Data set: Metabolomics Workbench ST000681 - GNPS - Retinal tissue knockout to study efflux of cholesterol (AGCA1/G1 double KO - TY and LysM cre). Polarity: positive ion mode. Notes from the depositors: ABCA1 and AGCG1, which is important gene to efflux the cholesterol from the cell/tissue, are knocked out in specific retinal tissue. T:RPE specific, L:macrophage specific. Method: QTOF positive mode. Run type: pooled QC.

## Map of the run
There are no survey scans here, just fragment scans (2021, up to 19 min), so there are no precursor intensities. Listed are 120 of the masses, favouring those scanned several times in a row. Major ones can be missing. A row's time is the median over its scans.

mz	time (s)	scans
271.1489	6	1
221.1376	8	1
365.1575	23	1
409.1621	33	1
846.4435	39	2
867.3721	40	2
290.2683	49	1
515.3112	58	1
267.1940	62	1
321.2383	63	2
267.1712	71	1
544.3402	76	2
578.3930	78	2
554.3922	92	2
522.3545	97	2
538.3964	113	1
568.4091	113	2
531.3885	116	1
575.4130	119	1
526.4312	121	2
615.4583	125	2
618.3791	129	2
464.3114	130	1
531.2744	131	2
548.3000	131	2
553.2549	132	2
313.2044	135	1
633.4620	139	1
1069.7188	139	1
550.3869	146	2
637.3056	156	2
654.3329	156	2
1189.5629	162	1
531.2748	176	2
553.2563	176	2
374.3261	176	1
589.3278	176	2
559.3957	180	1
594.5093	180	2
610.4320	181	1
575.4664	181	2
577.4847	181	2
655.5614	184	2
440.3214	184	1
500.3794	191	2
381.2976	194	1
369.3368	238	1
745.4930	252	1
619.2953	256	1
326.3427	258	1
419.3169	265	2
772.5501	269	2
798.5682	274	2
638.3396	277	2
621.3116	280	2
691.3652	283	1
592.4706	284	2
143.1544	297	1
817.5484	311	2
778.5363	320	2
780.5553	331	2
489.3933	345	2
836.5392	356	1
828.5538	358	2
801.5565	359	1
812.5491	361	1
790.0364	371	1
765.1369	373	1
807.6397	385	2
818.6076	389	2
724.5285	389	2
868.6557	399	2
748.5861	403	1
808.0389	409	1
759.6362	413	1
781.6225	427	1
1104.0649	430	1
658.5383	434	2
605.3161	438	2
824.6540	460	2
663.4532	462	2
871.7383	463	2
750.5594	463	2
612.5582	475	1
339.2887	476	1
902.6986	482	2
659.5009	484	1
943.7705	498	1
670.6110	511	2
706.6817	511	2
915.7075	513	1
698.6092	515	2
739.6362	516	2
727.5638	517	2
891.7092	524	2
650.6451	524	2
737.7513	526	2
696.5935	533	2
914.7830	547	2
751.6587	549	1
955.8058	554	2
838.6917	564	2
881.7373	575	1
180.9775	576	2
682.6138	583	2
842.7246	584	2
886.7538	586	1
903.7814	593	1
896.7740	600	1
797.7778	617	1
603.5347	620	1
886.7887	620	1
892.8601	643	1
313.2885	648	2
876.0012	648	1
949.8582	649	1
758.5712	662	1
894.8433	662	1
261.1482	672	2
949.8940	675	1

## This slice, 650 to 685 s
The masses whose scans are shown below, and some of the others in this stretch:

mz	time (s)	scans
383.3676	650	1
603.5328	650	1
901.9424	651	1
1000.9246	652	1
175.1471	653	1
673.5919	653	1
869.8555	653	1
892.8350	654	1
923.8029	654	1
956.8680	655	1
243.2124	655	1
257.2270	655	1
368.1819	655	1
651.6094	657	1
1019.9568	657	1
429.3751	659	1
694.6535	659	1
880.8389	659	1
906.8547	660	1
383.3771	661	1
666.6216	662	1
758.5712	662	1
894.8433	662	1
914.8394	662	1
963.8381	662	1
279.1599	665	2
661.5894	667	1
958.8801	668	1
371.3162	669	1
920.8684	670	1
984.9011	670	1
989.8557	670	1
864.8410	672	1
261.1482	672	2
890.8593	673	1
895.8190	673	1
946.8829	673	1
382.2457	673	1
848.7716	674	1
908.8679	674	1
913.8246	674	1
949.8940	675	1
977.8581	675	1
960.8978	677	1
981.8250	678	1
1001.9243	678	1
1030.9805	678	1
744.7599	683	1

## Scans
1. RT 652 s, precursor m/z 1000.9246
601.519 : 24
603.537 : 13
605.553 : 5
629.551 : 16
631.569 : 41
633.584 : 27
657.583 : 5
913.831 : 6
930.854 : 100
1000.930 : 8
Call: Ion formula probably C64H122NO6+. Confidence 0.69.
Peak assignments: 601.519 C39H69O4+ | 603.537 C39H71O4+ | 605.553 C39H73O4+ | 629.551 C41H73O4+ | 631.569 C41H75O4+ | 633.584 C41H77O4+ | 657.583 C43H77O4+ | 1000.930 precursor

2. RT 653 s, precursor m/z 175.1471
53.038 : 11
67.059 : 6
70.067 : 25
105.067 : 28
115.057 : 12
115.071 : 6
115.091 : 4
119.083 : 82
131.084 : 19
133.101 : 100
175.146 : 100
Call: Losses from the precursor: C4H8 to 119.083. By mass alone: 133.101 C10H13+. No formula scored well. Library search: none.

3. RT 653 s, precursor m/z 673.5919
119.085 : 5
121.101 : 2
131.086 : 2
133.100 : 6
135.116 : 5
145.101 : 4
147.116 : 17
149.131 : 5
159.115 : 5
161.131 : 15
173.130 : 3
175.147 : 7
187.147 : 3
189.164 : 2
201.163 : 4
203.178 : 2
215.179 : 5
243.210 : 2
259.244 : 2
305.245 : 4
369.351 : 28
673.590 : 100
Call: Tentatively the lipid CE 18:1 (C45H78O2, [M+Na]+). This ion alone may not settle the call. Confidence 0.54.
Peak assignments: 119.085 C9H11+ | 121.101 C9H13+ | 131.086 C10H11+ | 133.100 C10H13+ | 135.116 C10H15+ | 145.101 C11H13+ | 147.116 C11H15+ | 161.131 C12H17+ | 189.164 C14H21+ | 201.163 C15H21+ | 215.179 C16H23+ | 673.590 precursor

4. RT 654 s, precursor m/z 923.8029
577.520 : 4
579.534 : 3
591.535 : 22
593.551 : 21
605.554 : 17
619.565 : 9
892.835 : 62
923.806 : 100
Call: Ion formula probably C58H108NaO6+. Confidence 0.59.
Peak assignments: 605.554 C39H73O4+ | 923.806 precursor

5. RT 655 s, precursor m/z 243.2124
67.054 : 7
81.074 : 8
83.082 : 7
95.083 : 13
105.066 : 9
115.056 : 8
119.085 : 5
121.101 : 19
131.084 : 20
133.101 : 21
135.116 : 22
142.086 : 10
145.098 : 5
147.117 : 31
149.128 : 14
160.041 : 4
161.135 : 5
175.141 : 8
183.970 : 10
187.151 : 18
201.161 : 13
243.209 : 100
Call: Ion formula probably C18H27+.

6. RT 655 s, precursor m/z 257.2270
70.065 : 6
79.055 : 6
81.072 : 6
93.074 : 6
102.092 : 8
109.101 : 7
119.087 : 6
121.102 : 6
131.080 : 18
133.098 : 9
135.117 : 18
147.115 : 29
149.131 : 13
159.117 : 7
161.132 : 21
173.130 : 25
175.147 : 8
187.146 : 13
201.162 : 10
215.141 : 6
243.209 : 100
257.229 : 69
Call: Formula candidates: C19H29+, score 0.65. If C19H29+: assigned ions: 243.209 C18H27+, 201.162 C15H21+, 175.147 C13H19+, 161.132 C12H17+, 159.117 C12H15+, 149.131 C11H17+, 135.117 C10H15+, 121.102 C9H13+, 109.101 C8H13+. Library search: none.

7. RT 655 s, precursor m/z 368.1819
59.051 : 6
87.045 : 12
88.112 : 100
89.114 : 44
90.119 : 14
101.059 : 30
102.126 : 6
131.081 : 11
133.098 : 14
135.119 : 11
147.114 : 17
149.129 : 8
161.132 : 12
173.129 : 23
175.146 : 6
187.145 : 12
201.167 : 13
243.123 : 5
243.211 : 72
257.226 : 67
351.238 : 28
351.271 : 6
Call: By mass alone: 161.132 C12H17+, 88.112 C5H14N+, 87.045 C4H7O2+. No formula scored well. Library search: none.

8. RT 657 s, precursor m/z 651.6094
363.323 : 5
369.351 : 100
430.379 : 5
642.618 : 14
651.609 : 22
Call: Appears at about the same time as scan 3, and together they fit one molecule, C45H78O2, as [M+Na]+ there and [M+H]+ here. Tentatively the lipid CE 18:1 (C45H78O2, [M+H]+). Confidence 0.57.
Peak assignments: 363.323 C24H43O2+ | 369.351 C27H45+ | 651.609 precursor

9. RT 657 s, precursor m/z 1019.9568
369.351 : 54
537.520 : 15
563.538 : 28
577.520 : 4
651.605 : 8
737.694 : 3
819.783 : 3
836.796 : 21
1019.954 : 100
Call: Ion formula probably C72H123O2+.

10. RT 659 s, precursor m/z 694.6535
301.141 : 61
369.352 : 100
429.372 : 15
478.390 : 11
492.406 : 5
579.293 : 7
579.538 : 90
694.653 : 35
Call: Ion formula probably C47H84NO2+. Confidence 0.78.
Peak assignments: 369.352 C27H45+ | 429.372 C29H49O2+ | 694.653 precursor

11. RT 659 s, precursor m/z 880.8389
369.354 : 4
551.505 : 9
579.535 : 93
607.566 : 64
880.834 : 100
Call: [M+NH4]+ of TG 52:0, C55H106O6 (rule-based lipid annotation).
Peak assignments: 551.505 C35H67O4+ | 579.535 C37H71O4+ | 607.566 C39H75O4+ | 880.834 precursor

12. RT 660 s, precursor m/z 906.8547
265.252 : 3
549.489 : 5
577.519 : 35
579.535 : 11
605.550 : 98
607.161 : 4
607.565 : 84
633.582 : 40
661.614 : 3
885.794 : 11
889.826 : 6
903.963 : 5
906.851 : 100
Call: Lipid: TG 54:1 (C57H108O6, [M+NH4]+).
Peak assignments: 549.489 C35H65O4+ | 577.519 C37H69O4+ | 579.535 C37H71O4+ | 605.550 C39H73O4+ | 607.565 C39H75O4+ | 633.582 C41H77O4+ | 889.826 C57H109O6+ (loss of NH3) | 906.851 precursor

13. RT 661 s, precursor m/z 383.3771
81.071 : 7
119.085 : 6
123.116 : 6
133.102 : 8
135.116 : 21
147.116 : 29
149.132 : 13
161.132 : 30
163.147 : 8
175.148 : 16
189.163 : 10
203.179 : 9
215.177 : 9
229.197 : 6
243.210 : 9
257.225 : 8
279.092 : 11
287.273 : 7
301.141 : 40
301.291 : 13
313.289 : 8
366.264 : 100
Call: By mass alone: 161.132 C12H17+, 149.132 C11H17+, 147.116 C11H15+, 133.102 C10H13+, 119.085 C9H11+, 81.071 C6H9+. No formula scored well. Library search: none.

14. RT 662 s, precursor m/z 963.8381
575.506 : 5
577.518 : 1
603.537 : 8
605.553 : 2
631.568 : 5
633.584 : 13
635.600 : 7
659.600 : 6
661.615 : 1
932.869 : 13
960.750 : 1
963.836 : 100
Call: Ion formula probably C63H111O6+. Confidence 0.69.
Peak assignments: 575.506 C37H67O4+ | 577.518 C37H69O4+ | 603.537 C39H71O4+ | 605.553 C39H73O4+ | 631.568 C41H75O4+ | 633.584 C41H77O4+ | 635.600 C41H79O4+ | 659.600 C43H79O4+ | 661.615 C43H81O4+ | 963.836 precursor

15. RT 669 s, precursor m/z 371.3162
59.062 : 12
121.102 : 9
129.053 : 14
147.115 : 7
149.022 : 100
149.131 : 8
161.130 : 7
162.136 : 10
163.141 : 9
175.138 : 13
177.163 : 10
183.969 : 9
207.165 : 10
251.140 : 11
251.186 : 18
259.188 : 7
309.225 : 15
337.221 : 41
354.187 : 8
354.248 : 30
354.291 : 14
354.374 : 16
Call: Ion formula probably C22H43O4+.

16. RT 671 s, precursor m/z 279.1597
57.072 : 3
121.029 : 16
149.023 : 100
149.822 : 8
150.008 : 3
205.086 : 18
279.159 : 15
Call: Ion C16H23O4+, likely [M+H]+ of C16H22O4; structure open. Confidence 0.96. Class: Benzene and substituted derivatives.
Possible structures for C16H22O4 [M+H]+ (probability): Octyl hydrogen phthalate, CCCCCCCCOC(=O)c1ccccc1C(=O)O, p=0.46 | Dibutyl phthalate, CCCCOC(=O)c1ccccc1C(=O)OCCCC, p=0.17 | Diisobutyl phthalate, CC(C)COC(=O)c1ccccc1C(=O)OCC(C)C, p=0.04 | something else, p=0.33
Peak assignments: 121.029 C7H5O2+ (loss of C9H18O2) | 149.023 C8H5O3+ (loss of C8H18O) | 205.086 C12H13O3+ (loss of C4H10O) | 279.159 precursor

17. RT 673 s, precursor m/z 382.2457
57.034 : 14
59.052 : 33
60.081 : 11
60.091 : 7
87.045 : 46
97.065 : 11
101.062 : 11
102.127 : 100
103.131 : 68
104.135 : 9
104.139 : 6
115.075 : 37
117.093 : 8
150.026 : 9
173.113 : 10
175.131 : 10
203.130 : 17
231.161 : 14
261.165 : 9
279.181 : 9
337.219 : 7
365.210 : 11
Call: By mass alone: 102.127 C6H16N+, 97.065 C6H9O+, 87.045 C4H7O2+, 60.081 C3H10N+, 57.034 C3H5O+. No formula scored well. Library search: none.

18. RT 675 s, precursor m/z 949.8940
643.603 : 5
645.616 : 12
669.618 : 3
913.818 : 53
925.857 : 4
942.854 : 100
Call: Ion formula C59H117N2O6+; adduct and structure open. This ion alone may not settle the call. Some main peaks are unassigned, so the spectrum may be mixed.

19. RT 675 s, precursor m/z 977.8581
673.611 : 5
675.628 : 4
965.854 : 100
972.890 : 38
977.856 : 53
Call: Ion formula probably C64H113O6+.
Peak assignments: 673.611 C44H81O4+ | 675.628 C44H83O4+ | 977.856 precursor

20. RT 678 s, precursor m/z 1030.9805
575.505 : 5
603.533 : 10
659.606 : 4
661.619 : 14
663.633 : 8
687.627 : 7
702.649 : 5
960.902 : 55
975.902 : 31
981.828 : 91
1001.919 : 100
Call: Ion formula probably C66H128NO6+. Some main peaks are unassigned, so the spectrum may be mixed.

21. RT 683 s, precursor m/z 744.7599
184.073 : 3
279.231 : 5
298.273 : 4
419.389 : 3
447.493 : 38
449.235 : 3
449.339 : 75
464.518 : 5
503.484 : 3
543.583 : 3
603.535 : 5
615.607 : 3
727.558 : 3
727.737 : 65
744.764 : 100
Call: Ion C50H98NO2+, likely [M+NH4]+ of C50H94O2; structure open. Confidence 0.76.
Possible structures for C50H94O2 [M+NH4]+ (probability): dotriacontyl (9Z,12Z,15Z)-octadeca-9,12,15-trienoate, CCC=CCC=CCC=CCCCCCCCC(=O)OCCCCCCCCCCCCCCCCCCCCCCCCCCCCCCCC, p=0.28 | CCC=CCC=CCC=CCCCCCCCC(=O)OCCCCCCCCCCCCCCCCCCCCCCCCCCCCC(C)CC, p=0.08 | CCC=CCC=CCC=CCCCCCCCC(=O)OCCCCCCCCCCCCCCCCCCCCCCCCCCCCCC(C)C, p=0.07 | something else, p=0.57
Peak assignments: 279.231 C18H31O2+ | 298.273 C18H36NO2+ | 447.493 C32H63+ | 464.518 C32H66N+ | 503.484 C34H63O2+ | 543.583 C39H75+ | 615.607 C42H79O2+ (loss of C8H19N) | 727.737 C50H95O2+ (loss of NH3) | 744.764 precursor

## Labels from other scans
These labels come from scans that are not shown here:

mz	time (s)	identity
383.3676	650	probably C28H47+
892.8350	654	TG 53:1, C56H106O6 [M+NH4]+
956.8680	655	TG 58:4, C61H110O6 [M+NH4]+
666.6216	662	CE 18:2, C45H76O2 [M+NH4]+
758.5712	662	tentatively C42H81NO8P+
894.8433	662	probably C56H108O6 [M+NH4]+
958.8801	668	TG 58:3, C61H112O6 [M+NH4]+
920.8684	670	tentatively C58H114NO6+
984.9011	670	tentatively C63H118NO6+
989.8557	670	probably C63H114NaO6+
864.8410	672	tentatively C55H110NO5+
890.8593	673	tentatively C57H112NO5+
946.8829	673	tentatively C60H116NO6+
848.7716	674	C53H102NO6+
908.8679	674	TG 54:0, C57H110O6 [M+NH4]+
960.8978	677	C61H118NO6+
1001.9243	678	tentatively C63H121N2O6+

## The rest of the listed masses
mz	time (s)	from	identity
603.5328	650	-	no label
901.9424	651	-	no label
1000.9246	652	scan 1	tentatively C64H122NO6+
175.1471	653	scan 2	no label
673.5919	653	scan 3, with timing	probably [M+Na]+ of the molecule that gives 651.6094 (tentatively CE 18:1)
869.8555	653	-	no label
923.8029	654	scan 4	tentatively C58H108NaO6+
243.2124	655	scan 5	tentatively C18H27+
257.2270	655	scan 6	no label
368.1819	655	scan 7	no label
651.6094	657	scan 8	tentatively CE 18:1, C45H78O2 [M+H]+
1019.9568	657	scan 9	tentatively C72H123O2+
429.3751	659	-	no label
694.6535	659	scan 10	tentatively C47H84NO2+
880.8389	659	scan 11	TG 52:0, C55H106O6 [M+NH4]+
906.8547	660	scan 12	TG 54:1, C57H108O6 [M+NH4]+
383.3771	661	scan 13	no label
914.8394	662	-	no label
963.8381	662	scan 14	tentatively C63H111O6+
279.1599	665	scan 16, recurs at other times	probably C16H22O4 [M+H]+ (perhaps background, or a peak's tail)
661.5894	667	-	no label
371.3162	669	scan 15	tentatively C22H43O4+
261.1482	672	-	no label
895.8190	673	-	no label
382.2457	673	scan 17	no label
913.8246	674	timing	probably [M+Na]+ of the molecule that gives 908.8679 (TG 54:0)
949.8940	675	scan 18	probably C59H117N2O6+ (the spectrum may be mixed)
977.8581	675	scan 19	tentatively C64H113O6+
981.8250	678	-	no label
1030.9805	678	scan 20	tentatively C66H128NO6+ (the spectrum may be mixed)
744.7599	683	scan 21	probably C50H94O2 [M+NH4]+

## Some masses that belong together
- At 657 s, 2 masses probably come from one molecule, tentatively CE 18:1 (C45H78O2): 651.6094 [M+H]+ and 673.5919 [M+Na]+.
- At 674 s, 2 masses probably come from one molecule, TG 54:0 (C57H110O6): 908.8679 [M+NH4]+ and 913.8246 [M+Na]+.